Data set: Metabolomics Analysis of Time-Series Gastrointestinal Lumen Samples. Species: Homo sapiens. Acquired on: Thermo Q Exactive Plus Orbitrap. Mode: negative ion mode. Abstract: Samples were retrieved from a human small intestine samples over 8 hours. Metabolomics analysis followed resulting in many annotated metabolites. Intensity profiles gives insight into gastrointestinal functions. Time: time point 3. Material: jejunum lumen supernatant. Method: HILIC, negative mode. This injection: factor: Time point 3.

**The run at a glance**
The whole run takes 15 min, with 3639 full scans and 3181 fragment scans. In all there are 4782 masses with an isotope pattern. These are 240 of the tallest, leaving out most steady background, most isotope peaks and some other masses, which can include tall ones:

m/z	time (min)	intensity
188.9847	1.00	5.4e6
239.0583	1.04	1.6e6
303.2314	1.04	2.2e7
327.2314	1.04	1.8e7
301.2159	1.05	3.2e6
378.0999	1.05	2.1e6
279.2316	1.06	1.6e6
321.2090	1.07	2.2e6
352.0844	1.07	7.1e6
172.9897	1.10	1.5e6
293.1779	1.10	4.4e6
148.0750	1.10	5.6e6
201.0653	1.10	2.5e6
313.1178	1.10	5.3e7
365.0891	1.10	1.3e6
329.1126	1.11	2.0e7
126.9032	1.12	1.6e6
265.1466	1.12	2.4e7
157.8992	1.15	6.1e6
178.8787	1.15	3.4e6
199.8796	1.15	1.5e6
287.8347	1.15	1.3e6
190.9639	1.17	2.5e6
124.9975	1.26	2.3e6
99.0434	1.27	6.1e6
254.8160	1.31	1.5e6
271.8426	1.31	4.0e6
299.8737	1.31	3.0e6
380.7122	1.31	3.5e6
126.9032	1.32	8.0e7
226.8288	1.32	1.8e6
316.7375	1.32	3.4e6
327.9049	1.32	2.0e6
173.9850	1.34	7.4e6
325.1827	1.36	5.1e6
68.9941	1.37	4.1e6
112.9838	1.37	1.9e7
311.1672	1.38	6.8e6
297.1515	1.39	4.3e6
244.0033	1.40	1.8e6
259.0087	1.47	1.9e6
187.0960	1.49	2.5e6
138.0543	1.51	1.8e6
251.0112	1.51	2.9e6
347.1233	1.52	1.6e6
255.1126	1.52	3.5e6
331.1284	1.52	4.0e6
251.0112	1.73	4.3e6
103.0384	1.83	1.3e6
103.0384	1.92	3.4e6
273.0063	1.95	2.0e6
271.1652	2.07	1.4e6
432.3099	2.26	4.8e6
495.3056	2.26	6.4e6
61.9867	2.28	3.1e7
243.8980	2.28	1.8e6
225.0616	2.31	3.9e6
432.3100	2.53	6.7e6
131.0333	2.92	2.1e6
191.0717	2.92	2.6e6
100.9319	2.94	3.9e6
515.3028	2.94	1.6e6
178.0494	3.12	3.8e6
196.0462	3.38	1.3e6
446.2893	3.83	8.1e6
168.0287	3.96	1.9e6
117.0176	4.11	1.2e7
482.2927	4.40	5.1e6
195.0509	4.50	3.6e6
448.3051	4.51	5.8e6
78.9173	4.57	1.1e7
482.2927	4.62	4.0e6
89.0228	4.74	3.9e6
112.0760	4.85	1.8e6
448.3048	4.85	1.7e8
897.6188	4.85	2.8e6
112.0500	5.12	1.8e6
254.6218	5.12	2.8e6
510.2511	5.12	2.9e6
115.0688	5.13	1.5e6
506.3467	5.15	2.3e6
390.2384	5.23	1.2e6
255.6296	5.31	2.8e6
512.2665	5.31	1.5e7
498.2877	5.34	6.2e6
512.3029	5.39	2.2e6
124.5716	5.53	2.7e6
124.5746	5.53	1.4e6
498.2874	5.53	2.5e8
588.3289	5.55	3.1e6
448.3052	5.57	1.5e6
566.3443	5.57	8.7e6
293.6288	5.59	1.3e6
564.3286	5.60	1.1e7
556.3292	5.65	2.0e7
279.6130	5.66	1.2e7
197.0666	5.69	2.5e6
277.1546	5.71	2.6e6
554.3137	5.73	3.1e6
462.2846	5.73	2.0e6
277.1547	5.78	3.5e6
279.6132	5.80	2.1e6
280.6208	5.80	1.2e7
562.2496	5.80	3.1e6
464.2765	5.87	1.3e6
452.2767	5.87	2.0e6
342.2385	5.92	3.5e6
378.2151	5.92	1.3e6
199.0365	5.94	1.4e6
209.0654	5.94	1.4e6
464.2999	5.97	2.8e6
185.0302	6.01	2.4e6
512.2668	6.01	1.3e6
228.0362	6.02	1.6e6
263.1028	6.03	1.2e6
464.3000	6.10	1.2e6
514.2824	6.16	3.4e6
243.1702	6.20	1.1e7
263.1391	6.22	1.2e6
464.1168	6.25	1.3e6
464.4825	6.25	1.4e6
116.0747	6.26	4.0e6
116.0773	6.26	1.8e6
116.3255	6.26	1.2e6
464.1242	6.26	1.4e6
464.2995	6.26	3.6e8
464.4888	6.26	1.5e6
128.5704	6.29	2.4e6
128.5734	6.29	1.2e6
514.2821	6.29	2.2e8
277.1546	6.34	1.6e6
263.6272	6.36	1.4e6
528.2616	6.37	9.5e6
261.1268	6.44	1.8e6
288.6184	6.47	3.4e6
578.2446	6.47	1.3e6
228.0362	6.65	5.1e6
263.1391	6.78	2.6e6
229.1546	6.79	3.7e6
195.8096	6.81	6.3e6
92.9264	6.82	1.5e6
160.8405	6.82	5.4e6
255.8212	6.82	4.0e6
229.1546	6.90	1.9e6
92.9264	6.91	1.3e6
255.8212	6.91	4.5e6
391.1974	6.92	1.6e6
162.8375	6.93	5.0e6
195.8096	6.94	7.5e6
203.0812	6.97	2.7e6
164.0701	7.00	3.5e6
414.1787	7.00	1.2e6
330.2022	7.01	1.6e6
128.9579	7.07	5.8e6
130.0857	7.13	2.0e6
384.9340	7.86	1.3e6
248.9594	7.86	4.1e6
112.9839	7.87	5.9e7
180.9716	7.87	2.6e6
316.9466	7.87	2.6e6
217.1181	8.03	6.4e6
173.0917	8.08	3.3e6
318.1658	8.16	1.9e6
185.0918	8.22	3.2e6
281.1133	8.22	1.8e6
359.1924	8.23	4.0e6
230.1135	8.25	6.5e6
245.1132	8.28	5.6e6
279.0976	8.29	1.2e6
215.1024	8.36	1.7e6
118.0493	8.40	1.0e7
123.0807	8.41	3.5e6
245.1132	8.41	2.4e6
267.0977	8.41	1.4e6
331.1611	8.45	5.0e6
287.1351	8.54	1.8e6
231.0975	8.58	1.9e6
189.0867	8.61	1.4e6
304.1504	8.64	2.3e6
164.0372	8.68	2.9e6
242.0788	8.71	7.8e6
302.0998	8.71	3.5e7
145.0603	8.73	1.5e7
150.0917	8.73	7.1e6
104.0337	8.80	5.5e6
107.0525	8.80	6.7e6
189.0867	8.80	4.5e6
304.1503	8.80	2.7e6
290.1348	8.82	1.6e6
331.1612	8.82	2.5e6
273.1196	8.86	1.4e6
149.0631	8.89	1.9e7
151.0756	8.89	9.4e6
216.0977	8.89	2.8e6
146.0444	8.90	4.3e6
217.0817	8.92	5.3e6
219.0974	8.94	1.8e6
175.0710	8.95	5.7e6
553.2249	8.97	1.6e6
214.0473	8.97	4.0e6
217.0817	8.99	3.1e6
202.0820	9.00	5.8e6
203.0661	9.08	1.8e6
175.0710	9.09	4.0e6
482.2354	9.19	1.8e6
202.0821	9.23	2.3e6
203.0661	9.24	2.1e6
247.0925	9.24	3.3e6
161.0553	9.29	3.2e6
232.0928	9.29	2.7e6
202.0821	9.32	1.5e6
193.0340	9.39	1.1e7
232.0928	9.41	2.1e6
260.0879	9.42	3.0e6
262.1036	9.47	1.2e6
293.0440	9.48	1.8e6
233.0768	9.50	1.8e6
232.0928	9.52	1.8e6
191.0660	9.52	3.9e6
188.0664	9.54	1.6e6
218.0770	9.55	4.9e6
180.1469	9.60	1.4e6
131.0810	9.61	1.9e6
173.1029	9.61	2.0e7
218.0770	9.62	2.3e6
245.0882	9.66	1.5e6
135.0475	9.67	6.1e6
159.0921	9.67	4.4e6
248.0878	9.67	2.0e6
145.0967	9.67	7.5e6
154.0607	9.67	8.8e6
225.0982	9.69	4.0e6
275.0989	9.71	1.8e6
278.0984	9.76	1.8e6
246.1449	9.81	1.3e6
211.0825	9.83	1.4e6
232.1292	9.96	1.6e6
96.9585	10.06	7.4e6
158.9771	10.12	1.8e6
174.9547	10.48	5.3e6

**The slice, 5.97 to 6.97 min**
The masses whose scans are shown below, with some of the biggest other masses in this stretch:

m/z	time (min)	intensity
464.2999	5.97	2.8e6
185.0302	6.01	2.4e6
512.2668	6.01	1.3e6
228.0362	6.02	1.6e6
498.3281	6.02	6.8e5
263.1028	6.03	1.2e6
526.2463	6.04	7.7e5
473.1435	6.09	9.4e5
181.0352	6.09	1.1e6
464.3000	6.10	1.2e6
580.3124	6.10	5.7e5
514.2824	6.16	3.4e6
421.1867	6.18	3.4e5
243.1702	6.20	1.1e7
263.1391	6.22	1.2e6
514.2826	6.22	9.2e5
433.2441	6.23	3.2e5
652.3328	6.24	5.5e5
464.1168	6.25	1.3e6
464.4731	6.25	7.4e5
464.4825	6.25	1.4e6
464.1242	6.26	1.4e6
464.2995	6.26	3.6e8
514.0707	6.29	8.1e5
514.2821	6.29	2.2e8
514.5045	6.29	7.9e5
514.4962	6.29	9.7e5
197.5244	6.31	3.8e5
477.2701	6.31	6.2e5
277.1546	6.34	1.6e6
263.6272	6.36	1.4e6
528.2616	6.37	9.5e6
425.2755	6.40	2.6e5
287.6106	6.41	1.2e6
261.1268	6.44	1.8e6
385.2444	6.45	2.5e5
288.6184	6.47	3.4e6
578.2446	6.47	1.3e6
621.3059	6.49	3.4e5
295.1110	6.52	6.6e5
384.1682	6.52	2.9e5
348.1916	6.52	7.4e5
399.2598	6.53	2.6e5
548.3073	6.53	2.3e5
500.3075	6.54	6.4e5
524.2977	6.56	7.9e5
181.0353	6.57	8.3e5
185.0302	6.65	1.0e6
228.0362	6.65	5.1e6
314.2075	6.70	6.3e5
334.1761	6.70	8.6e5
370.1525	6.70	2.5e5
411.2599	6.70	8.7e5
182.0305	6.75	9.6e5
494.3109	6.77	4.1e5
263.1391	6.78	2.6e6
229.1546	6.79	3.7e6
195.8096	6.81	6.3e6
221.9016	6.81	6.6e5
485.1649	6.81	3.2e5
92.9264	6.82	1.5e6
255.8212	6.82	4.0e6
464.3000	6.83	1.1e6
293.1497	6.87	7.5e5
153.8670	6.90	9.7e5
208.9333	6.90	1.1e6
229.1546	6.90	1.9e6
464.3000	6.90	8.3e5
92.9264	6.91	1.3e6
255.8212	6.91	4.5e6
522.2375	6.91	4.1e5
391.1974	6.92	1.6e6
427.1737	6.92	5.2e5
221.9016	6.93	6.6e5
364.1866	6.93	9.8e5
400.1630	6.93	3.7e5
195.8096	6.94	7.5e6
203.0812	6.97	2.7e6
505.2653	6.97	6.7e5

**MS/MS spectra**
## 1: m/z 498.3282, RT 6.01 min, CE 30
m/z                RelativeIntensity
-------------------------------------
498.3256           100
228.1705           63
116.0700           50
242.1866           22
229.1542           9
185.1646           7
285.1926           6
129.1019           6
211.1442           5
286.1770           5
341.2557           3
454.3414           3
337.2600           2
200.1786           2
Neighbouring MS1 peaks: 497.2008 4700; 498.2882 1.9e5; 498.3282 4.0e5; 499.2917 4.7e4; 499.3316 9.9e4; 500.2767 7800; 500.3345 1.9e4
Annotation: C24H44N5O6-; most likely C24H45N5O6 as [M-H]-. No structure assigned.
Peak formulas, by exact mass:
- 498.3256 C24H44N5O6- precursor
- 341.2557 C22H33N2O-
- 229.1542 C11H21N2O3-
- 228.1705 C11H22N3O2-
- 211.1442 C11H19N2O2-
- 185.1646 C10H21N2O-
- 129.1019 C6H13N2O-
- 116.0700 C5H10NO2-

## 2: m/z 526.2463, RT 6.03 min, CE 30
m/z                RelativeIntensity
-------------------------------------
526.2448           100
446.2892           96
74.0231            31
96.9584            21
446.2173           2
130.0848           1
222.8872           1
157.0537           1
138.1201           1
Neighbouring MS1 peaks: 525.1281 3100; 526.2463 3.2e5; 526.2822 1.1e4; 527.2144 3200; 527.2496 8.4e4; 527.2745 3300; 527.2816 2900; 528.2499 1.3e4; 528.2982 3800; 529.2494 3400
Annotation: C26H40NO8S-; most likely C26H41NO8S as [M-H]-. No structure assigned. Class: Steroids and steroid derivatives.
Candidates for C26H41NO8S [M-H]-, with the chance of each:
- CC(CCC(=O)NCC(=O)O)C1CCC2C3C(=O)CC4CC(OS(=O)(=O)O)CCC4(C)C3CCC12C (in silico), p=0.11
- something else, p=0.89
Peak formulas, by exact mass:
- 526.2448 C26H40NO8S- precursor
- 446.2892 C26H40NO5- loss of SO3
- 96.9584 HO4S-
- 74.0231 C2H4NO2-

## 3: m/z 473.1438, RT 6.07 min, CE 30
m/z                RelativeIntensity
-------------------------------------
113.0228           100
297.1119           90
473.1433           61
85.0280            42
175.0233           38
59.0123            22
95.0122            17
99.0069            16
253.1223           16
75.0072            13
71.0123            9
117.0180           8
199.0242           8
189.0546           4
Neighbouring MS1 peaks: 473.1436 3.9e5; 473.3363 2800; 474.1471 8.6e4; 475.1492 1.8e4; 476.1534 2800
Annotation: Composition C24H25O10-; not identified further.
Peak formulas, by exact mass:
- 473.1433 C24H25O10- precursor
- 297.1119 C18H17O4-
- 253.1223 C17H17O2-
- 199.0242 C8H7O6-
- 175.0233 C6H7O6-
- 117.0180 C4H5O4-
- 113.0228 C5H5O3-
- 99.0069 C4H3O3-
- 95.0122 C5H3O2-
- 85.0280 C4H5O2-
- 75.0072 C2H3O3-
- 71.0123 C3H3O2-
- 59.0123 C2H3O2-

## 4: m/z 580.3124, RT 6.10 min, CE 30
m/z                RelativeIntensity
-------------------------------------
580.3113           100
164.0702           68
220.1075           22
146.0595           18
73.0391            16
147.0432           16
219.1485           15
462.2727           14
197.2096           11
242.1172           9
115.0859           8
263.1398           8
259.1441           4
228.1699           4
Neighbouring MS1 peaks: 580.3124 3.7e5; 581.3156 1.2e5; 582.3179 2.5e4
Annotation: Ion formula probably C31H42N5O6-.
Candidates for C31H43N5O6 [M-H]-, with the chance of each:
- CC(C)CC(NC(=O)C(Cc1ccccc1)NC(=O)CN)C(=O)NC(C(=O)NC(Cc1ccccc1)C(=O)O)C(C)C (in silico), p=0.08
- CCC(C)C(NC(=O)CNC(=O)C(N)Cc1ccccc1)C(=O)NC(C(=O)NC(Cc1ccccc1)C(=O)O)C(C)C (in silico), p=0.05
- something else, p=0.87
Peak formulas, by exact mass:
- 580.3113 C31H42N5O6- precursor
- 462.2727 C28H36N3O3-
- 259.1441 C15H19N2O2-
- 242.1172 C15H16NO2-
- 228.1699 C11H22N3O2-
- 220.1075 C11H14N3O2-
- 219.1485 C13H19N2O-
- 164.0702 C9H10NO2-
- 147.0432 C9H7O2-
- 146.0595 C9H8NO-
- 115.0859 C5H11N2O-
- 73.0391 C2H5N2O-

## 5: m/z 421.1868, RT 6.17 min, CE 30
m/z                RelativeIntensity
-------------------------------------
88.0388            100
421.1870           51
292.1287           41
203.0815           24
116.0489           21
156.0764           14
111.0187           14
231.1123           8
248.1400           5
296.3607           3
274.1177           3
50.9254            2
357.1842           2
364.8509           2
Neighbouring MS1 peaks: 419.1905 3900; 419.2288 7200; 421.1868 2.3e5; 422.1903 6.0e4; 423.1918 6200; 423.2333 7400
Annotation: C23H25N4O4-; most likely C23H26N4O4 as [M-H]-. No structure assigned.
Candidates for C23H26N4O4 [M-H]-, with the chance of each:
- Phe-Trp-Ala, CC(NC(=O)C(Cc1c[nH]c2ccccc12)NC(=O)C(N)Cc1ccccc1)C(=O)O, p=0.44
- Sevadicin, CC(NC(=O)C(N)Cc1ccccc1)C(=O)NC(Cc1c[nH]c2ccccc12)C(=O)O, p=0.15
- CC(NC(=O)C(Cc1ccccc1)NC(=O)C(N)Cc1c[nH]c2ccccc12)C(=O)O, p=0.10
- something else, p=0.31
Peak formulas, by exact mass:
- 421.1870 C23H25N4O4- precursor
- 292.1287 C14H18N3O4-
- 231.1123 C13H15N2O2-
- 203.0815 C11H11N2O2-
- 156.0764 C6H10N3O2-
- 116.0489 C8H6N-
- 111.0187 C4H3N2O2-
- 88.0388 C3H6NO2-

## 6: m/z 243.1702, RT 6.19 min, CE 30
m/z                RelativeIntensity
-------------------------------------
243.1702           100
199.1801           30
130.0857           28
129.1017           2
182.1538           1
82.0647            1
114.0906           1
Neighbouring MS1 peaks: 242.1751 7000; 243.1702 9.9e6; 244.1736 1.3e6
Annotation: Composition C12H23N2O3-; not identified further. Class: Carboxylic acids and derivatives.
Peak formulas, by exact mass:
- 243.1702 C12H23N2O3- precursor
- 199.1801 C11H23N2O- loss of CO2
- 130.0857 C6H12NO2-
- 129.1017 C6H13N2O-

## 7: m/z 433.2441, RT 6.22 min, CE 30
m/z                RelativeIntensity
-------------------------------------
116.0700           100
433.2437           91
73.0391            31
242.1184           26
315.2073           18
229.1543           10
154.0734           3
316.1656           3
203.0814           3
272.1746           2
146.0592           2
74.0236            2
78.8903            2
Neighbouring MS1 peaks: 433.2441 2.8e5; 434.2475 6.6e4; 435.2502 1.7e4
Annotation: Unassigned.

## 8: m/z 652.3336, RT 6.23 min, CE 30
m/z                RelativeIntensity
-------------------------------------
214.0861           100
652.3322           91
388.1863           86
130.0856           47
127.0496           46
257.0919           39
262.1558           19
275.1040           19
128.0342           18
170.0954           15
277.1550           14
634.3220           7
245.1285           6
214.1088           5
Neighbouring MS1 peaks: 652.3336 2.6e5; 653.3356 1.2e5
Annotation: Unassigned.

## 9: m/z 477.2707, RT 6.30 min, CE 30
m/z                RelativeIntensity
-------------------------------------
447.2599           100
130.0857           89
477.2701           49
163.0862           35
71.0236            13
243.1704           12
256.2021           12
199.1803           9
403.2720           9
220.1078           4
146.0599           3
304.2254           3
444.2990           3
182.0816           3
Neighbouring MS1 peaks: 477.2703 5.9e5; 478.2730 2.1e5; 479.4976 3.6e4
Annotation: Ion formula probably C24H37N4O6-.
Peak formulas, by exact mass:
- 477.2701 C24H37N4O6- precursor
- 447.2599 C23H35N4O5- loss of CH2O
- 243.1704 C12H23N2O3-
- 220.1078 C11H14N3O2-
- 199.1803 C11H23N2O-
- 163.0862 C9H11N2O-
- 130.0857 C6H12NO2-
- 71.0236 C2H3N2O-

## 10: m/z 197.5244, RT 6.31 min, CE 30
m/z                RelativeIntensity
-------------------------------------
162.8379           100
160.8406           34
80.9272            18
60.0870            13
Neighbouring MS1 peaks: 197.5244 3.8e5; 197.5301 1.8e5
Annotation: Likely inorganic or metal-containing ion.

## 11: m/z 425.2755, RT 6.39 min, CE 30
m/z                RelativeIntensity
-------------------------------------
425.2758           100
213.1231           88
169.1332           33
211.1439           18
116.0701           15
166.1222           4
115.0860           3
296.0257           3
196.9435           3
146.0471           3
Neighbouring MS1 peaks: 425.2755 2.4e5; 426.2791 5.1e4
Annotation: Composition C21H37N4O5-; not identified further. Class: Polypeptides.
Peak formulas, by exact mass:
- 425.2758 C21H37N4O5- precursor
- 213.1231 C10H17N2O3-
- 211.1439 C11H19N2O2-
- 169.1332 C9H17N2O-
- 166.1222 C10H16NO-
- 116.0701 C5H10NO2-

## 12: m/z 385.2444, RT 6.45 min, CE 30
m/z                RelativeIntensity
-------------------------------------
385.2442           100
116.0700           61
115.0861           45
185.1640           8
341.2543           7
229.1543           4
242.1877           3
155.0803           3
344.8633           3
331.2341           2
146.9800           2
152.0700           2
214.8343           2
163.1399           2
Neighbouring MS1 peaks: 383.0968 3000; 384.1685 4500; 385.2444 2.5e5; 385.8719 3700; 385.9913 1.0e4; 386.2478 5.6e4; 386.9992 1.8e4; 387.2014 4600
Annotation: Ion formula probably C18H33N4O5-.
Peak formulas, by exact mass:
- 385.2442 C18H33N4O5- precursor
- 341.2543 C17H33N4O3- loss of CO2
- 242.1877 C17H24N-
- 229.1543 C11H21N2O3-
- 185.1640 C10H21N2O-
- 155.0803 C7H11N2O2-
- 116.0700 C5H10NO2-
- 115.0861 C5H11N2O-

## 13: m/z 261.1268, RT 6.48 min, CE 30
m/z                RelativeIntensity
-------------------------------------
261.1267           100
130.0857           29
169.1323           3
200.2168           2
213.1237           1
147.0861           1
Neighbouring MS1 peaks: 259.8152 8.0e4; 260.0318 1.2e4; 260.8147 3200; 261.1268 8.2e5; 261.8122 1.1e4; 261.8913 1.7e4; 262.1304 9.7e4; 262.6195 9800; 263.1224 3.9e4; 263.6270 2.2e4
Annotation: C11H21N2O3S-; most likely C11H22N2O3S as [M-H]-. No structure assigned. Class: Carboxylic acids and derivatives.
Candidates for C11H22N2O3S [M-H]-, with the chance of each:
- methionylisoleucine, CCC(C)C(NC(=O)C(N)CCSC)C(=O)O, p=0.08
- Met-Leu, CSCCC(N)C(=O)NC(CC(C)C)C(=O)O, p=0.06
- something else, p=0.86
Peak formulas, by exact mass:
- 261.1267 C11H21N2O3S- precursor
- 169.1323 C9H17N2O- loss of C2H4O2S
- 130.0857 C6H12NO2-

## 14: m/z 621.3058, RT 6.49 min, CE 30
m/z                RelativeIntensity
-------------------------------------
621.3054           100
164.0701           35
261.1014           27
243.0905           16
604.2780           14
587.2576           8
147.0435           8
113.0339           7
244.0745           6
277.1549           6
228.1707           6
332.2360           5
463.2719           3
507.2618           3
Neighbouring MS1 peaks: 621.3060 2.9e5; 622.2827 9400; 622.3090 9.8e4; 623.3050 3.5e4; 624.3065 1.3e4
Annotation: Ranked ion formulas (unconfirmed): C37H41N4O5-, score 0.39. Precursor loses NH3 to 604.2780.

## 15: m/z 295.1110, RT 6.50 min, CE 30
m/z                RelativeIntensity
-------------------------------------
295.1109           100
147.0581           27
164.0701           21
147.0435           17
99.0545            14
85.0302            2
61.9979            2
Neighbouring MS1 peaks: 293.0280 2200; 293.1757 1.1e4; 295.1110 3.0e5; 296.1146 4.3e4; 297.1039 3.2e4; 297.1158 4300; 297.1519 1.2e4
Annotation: Composition C14H19N2O3S-; not identified further. Class: Carboxylic acids and derivatives.
Peak formulas, by exact mass:
- 295.1109 C14H19N2O3S- precursor
- 164.0701 C9H10NO2-
- 147.0581 C5H11N2OS-
- 147.0435 C9H7O2-
- 99.0545 C4H7N2O-

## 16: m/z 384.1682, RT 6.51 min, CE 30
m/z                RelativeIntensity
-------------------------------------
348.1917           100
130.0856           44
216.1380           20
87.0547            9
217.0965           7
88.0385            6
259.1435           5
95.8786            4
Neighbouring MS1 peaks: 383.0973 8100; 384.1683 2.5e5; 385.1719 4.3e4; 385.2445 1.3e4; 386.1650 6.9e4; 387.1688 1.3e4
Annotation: Ion formula probably C18H27ClN3O4-. This ion alone may not settle the call.
Peak formulas, by exact mass:
- 348.1917 C18H26N3O4- loss of HCl
- 216.1380 C14H18NO-
- 130.0856 C6H12NO2-
- 88.0385 C3H6NO2-
- 87.0547 C3H7N2O-

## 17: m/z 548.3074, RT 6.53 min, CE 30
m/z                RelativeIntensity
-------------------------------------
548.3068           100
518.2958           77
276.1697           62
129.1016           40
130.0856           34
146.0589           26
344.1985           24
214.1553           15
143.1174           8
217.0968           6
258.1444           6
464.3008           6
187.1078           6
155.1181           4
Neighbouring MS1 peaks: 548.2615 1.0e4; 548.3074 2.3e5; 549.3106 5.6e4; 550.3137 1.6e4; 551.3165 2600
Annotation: Ion formula probably C27H42N5O7-.
Candidates for C27H43N5O7 [M-H]-, with the chance of each:
- CCC(C)C(N)C(=O)NC(Cc1ccccc1)C(=O)NC(C)C(=O)NC(CO)C(=O)NC(C(=O)O)C(C)CC (in silico), p=0.13
- something else, p=0.87
Peak formulas, by exact mass:
- 548.3068 C27H42N5O7- precursor
- 518.2958 C26H40N5O6- loss of CH2O
- 344.1985 C24H26NO-
- 276.1697 C15H22N3O2-
- 258.1444 C11H20N3O4-
- 217.0968 C12H13N2O2-
- 187.1078 C8H15N2O3-
- 155.1181 C8H15N2O-
- 146.0589 C9H8NO-
- 143.1174 C7H15N2O-
- 130.0856 C6H12NO2-
- 129.1016 C6H13N2O-

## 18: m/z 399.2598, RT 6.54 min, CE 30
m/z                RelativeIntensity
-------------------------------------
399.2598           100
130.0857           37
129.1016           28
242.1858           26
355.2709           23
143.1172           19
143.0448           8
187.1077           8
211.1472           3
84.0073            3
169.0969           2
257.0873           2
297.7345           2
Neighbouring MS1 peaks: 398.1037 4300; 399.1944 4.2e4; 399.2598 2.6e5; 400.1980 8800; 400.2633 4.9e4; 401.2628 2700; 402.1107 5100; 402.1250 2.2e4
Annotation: Ranked ion formulas (unconfirmed): C19H35N4O5-, score 0.22.

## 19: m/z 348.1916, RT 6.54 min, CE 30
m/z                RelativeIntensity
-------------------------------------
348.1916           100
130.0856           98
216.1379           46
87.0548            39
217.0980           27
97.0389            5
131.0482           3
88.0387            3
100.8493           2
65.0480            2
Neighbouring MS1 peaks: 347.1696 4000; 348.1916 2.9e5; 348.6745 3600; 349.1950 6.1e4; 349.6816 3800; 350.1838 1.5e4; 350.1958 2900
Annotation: Composition C18H26N3O4-; not identified further.
Peak formulas, by exact mass:
- 348.1916 C18H26N3O4- precursor
- 216.1379 C14H18NO-
- 130.0856 C6H12NO2-
- 97.0389 C4H5N2O-
- 87.0548 C3H7N2O-

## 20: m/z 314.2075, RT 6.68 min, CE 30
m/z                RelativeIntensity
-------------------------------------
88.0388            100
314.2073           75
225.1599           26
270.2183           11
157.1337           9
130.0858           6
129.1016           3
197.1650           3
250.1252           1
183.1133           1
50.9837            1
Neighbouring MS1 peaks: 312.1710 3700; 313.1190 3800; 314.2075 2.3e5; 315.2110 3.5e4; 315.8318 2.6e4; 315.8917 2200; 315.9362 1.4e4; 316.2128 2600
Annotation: Composition C15H28N3O4-; not identified further. Class: Polypeptides.
Peak formulas, by exact mass:
- 314.2073 C15H28N3O4- precursor
- 225.1599 C12H21N2O2- loss of C3H7NO2
- 157.1337 C8H17N2O-
- 130.0858 C6H12NO2-
- 88.0388 C3H6NO2-

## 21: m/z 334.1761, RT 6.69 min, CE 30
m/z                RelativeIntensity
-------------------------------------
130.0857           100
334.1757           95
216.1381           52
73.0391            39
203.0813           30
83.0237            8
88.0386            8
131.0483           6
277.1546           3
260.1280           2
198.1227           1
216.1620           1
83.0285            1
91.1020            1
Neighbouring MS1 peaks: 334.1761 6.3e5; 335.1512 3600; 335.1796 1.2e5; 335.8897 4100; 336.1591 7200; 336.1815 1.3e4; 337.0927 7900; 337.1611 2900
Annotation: Composition C17H24N3O4-; not identified further.
Peak formulas, by exact mass:
- 334.1757 C17H24N3O4- precursor
- 216.1381 C14H18NO-
- 203.0813 C11H11N2O2-
- 131.0483 C9H7O-
- 130.0857 C6H12NO2-
- 88.0386 C3H6NO2-
- 83.0237 C3H3N2O-
- 73.0391 C2H5N2O-

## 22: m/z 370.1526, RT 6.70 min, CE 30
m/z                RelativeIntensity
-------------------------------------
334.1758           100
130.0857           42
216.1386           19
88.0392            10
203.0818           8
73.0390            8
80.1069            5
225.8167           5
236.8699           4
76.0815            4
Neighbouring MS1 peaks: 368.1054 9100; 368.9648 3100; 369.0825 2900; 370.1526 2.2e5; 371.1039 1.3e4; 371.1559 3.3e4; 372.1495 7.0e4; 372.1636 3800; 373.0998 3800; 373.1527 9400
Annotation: Tentatively Gly-Phe-Leu, CC(C)CC(NC(=O)C(Cc1ccccc1)NC(=O)CN)C(=O)O or a related isomer (C17H25N3O4, [M+Cl]-). This ion alone may not settle the call.
Peak formulas, by exact mass:
- 334.1758 C17H24N3O4- loss of HCl
- 216.1386 C14H18NO-
- 130.0857 C6H12NO2-
- 88.0392 C3H6NO2-
- 73.0390 C2H5N2O-

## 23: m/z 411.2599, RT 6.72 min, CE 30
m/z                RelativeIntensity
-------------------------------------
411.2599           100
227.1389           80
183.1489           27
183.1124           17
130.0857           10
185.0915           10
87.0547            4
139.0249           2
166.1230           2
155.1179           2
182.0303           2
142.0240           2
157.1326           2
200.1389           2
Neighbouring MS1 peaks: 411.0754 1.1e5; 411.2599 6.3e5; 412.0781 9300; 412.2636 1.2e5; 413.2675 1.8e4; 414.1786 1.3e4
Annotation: Composition C20H35N4O5-; not identified further. Class: Polypeptides.
Peak formulas, by exact mass:
- 411.2599 C20H35N4O5- precursor
- 227.1389 C11H19N2O3-
- 185.0915 C8H13N2O3-
- 183.1489 C10H19N2O-
- 183.1124 C9H15N2O2-
- 130.0857 C6H12NO2-
- 87.0547 C3H7N2O-

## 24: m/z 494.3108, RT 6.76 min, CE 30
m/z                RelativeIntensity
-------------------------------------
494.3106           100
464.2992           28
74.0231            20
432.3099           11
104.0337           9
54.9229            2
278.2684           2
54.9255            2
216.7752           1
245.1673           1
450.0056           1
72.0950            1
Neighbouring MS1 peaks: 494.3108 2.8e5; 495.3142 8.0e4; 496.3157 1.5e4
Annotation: Composition C27H44NO7-; not identified further. Class: Steroids and steroid derivatives.
Peak formulas, by exact mass:
- 494.3106 C27H44NO7- precursor
- 464.2992 C26H42NO6- loss of CH2O
- 432.3099 C26H42NO4- loss of CH2O3
- 104.0337 C3H6NO3-
- 74.0231 C2H4NO2-

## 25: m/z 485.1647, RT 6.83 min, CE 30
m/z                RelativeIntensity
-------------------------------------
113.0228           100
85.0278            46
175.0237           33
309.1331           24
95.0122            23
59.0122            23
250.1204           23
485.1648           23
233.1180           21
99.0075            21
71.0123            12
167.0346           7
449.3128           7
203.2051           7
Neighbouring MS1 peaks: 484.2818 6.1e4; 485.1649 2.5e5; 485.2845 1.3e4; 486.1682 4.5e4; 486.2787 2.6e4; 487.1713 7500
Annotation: Composition C22H29O12-; not identified further.
Peak formulas, by exact mass:
- 485.1648 C22H29O12- precursor
- 309.1331 C16H21O6-
- 250.1204 C14H18O4-•
- 175.0237 C6H7O6-
- 113.0228 C5H5O3-
- 99.0075 C4H3O3-
- 95.0122 C5H3O2-
- 85.0278 C4H5O2-
- 71.0123 C3H3O2-
- 59.0122 C2H3O2-

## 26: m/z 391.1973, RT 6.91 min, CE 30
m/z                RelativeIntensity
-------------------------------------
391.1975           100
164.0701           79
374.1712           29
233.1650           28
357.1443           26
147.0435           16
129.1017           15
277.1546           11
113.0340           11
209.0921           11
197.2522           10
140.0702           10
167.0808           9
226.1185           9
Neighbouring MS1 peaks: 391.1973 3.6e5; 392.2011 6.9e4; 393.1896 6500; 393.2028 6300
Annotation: C19H27N4O5-; most likely C19H28N4O5 as [M-H]-. No structure assigned.
Candidates for C19H28N4O5 [M-H]-, with the chance of each:
- Asn-Leu-Phe, CC(C)CC(NC(=O)C(N)CC(N)=O)C(=O)NC(Cc1ccccc1)C(=O)O, p=0.20
- Asn-Ile-Phe, CCC(C)C(NC(=O)C(N)CC(N)=O)C(=O)NC(Cc1ccccc1)C(=O)O, p=0.09
- Gln-Val-Phe, CC(C)C(NC(=O)C(N)CCC(N)=O)C(=O)NC(Cc1ccccc1)C(=O)O, p=0.08
- Leu-Asn-Phe, CC(C)CC(N)C(=O)NC(CC(N)=O)C(=O)NC(Cc1ccccc1)C(=O)O, p=0.04
- something else, p=0.59
Peak formulas, by exact mass:
- 391.1975 C19H27N4O5- precursor
- 277.1546 C15H21N2O3-
- 233.1650 C14H21N2O-
- 209.0921 C10H13N2O3-
- 167.0808 C8H11N2O2-
- 164.0701 C9H10NO2-
- 147.0435 C9H7O2-
- 140.0702 C7H10NO2-
- 129.1017 C6H13N2O-
- 113.0340 C4H5N2O2-

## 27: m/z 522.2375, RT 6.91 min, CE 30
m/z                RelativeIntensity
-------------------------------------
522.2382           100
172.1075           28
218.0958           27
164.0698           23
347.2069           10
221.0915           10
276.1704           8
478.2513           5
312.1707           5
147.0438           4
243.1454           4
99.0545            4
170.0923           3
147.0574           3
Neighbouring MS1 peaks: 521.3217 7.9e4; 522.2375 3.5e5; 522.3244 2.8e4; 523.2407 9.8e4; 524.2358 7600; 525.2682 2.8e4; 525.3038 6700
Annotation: Ranked ion formulas (unconfirmed): C32H32N3O4-, score 0.13.

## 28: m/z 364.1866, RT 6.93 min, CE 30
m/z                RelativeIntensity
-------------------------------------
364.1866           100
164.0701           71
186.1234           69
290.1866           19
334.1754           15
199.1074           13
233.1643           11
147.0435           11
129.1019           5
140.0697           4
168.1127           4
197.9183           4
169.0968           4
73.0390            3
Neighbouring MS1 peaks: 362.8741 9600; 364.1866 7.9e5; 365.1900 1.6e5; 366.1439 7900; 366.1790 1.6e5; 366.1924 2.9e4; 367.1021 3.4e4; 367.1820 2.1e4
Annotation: Tentatively Leu-Ser-Phe, CC(C)CC(N)C(=O)NC(CO)C(=O)NC(Cc1ccccc1)C(=O)O or a related isomer (C18H27N3O5, [M-H]-). Class: Polypeptides.
Candidates for C18H27N3O5 [M-H]-, with the chance of each:
- Leu-Ser-Phe, CC(C)CC(N)C(=O)NC(CO)C(=O)NC(Cc1ccccc1)C(=O)O, p=0.19
- Ile-Ser-Phe, CCC(C)C(N)C(=O)NC(CO)C(=O)NC(Cc1ccccc1)C(=O)O, p=0.10
- something else, p=0.71
Peak formulas, by exact mass:
- 364.1866 C18H26N3O5- precursor
- 334.1754 C17H24N3O4- loss of CH2O
- 233.1643 C14H21N2O-
- 199.1074 C9H15N2O3-
- 186.1234 C8H16N3O2-
- 169.0968 C8H13N2O2-
- 168.1127 C8H14N3O-
- 164.0701 C9H10NO2-
- 147.0435 C9H7O2-
- 140.0697 C7H10NO2-
- 129.1019 C6H13N2O-
- 73.0390 C2H5N2O-

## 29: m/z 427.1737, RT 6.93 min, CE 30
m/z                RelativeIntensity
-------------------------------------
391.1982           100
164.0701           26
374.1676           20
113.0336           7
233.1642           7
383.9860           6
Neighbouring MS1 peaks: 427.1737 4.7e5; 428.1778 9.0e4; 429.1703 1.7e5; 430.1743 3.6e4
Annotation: Elutes with scan 26, and the two masses fit one molecule, C19H28N4O5, as [M-H]- there and [M+Cl]- here. So this ion is probably C19H28ClN4O5-.

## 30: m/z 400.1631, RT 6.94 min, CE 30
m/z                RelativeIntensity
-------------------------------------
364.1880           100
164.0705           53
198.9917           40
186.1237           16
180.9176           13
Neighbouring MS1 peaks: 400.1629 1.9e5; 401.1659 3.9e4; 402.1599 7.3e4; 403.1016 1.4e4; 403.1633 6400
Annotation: Comes out with scan 28, and together they fit one molecule, C18H27N3O5, as [M-H]- there and [M+Cl]- here. The ion is then C18H27ClN3O5-.

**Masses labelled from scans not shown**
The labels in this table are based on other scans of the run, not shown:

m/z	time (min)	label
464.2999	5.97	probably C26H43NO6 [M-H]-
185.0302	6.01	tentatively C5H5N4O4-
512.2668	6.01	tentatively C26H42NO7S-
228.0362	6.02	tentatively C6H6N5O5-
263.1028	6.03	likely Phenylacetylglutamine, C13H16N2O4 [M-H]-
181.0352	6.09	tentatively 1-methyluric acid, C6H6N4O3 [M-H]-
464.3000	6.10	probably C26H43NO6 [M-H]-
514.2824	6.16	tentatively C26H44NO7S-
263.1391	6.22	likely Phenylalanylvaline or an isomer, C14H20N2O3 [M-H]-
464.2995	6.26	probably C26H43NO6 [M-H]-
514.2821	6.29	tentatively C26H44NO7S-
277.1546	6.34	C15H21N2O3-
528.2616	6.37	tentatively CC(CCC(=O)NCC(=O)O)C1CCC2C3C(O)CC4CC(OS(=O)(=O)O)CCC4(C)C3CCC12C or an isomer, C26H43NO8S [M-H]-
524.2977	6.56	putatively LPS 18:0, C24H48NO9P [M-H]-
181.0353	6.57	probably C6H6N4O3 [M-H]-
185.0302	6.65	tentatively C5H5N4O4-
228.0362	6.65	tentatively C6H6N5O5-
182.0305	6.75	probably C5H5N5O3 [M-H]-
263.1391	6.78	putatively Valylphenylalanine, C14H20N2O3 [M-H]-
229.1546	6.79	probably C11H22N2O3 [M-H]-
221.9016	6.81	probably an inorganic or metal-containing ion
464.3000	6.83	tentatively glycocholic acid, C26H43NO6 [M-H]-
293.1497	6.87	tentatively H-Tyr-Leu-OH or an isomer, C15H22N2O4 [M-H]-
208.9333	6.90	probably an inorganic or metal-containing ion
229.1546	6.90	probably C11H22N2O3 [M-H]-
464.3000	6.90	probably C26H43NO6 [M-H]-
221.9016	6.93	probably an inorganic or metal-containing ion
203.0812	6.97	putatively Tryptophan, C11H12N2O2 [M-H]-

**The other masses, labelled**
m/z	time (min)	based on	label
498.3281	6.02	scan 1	probably C24H45N5O6 [M-H]-
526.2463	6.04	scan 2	probably C26H41NO8S [M-H]-
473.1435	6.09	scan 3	C24H25O10-
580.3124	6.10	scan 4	tentatively C31H42N5O6-
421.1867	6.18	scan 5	probably C23H26N4O4 [M-H]-
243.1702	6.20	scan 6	C12H23N2O3-
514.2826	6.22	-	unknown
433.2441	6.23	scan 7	unknown
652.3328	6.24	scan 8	unknown
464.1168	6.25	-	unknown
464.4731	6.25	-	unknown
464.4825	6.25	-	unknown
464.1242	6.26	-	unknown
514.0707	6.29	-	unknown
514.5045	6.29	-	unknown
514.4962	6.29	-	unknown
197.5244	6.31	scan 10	probably an inorganic or metal-containing ion
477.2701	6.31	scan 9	tentatively C24H37N4O6-
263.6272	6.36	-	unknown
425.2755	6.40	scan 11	C21H37N4O5-
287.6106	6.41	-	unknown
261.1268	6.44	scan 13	probably C11H22N2O3S [M-H]-
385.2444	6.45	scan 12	tentatively C18H33N4O5-
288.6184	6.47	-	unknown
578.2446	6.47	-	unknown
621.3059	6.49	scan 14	unknown
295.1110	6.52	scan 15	C14H19N2O3S-
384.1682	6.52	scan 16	tentatively C18H27ClN3O4-
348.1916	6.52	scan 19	C18H26N3O4-
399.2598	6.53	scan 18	unknown
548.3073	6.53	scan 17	tentatively C27H42N5O7-
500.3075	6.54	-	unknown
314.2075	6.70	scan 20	C15H28N3O4-
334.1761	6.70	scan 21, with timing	probably [M-H]- of the molecule that gives 370.1525 (tentatively Gly-Phe-Leu or an isomer)
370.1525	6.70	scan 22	tentatively Gly-Phe-Leu or an isomer, C17H25N3O4 [M+Cl]-
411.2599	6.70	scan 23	C20H35N4O5-
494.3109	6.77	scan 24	C27H44NO7-
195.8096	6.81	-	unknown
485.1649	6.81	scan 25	C22H29O12-
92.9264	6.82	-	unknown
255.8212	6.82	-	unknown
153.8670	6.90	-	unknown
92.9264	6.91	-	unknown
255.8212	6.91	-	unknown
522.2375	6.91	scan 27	unknown
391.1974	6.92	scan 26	probably C19H28N4O5 [M-H]-
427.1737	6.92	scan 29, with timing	probably [M+Cl]- of the molecule that gives 391.1974 (C19H28N4O5)
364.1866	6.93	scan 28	tentatively Leu-Ser-Phe or an isomer, C18H27N3O5 [M-H]-
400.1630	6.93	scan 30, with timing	probably [M+Cl]- of the molecule that gives 364.1866 (tentatively Leu-Ser-Phe or an isomer)
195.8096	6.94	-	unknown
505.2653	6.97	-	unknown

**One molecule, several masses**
- At 6.70 min, 2 masses probably come from one molecule, tentatively Gly-Phe-Leu or an isomer (C17H25N3O4): 370.1525 [M+Cl]- and 334.1761 [M-H]-.
- At 6.92 min, 2 masses probably come from one molecule, C19H28N4O5: 391.1974 [M-H]- and 427.1737 [M+Cl]-.
- At 6.93 min, 2 masses probably come from one molecule, tentatively Leu-Ser-Phe or an isomer (C18H27N3O5): 364.1866 [M-H]- and 400.1630 [M+Cl]-.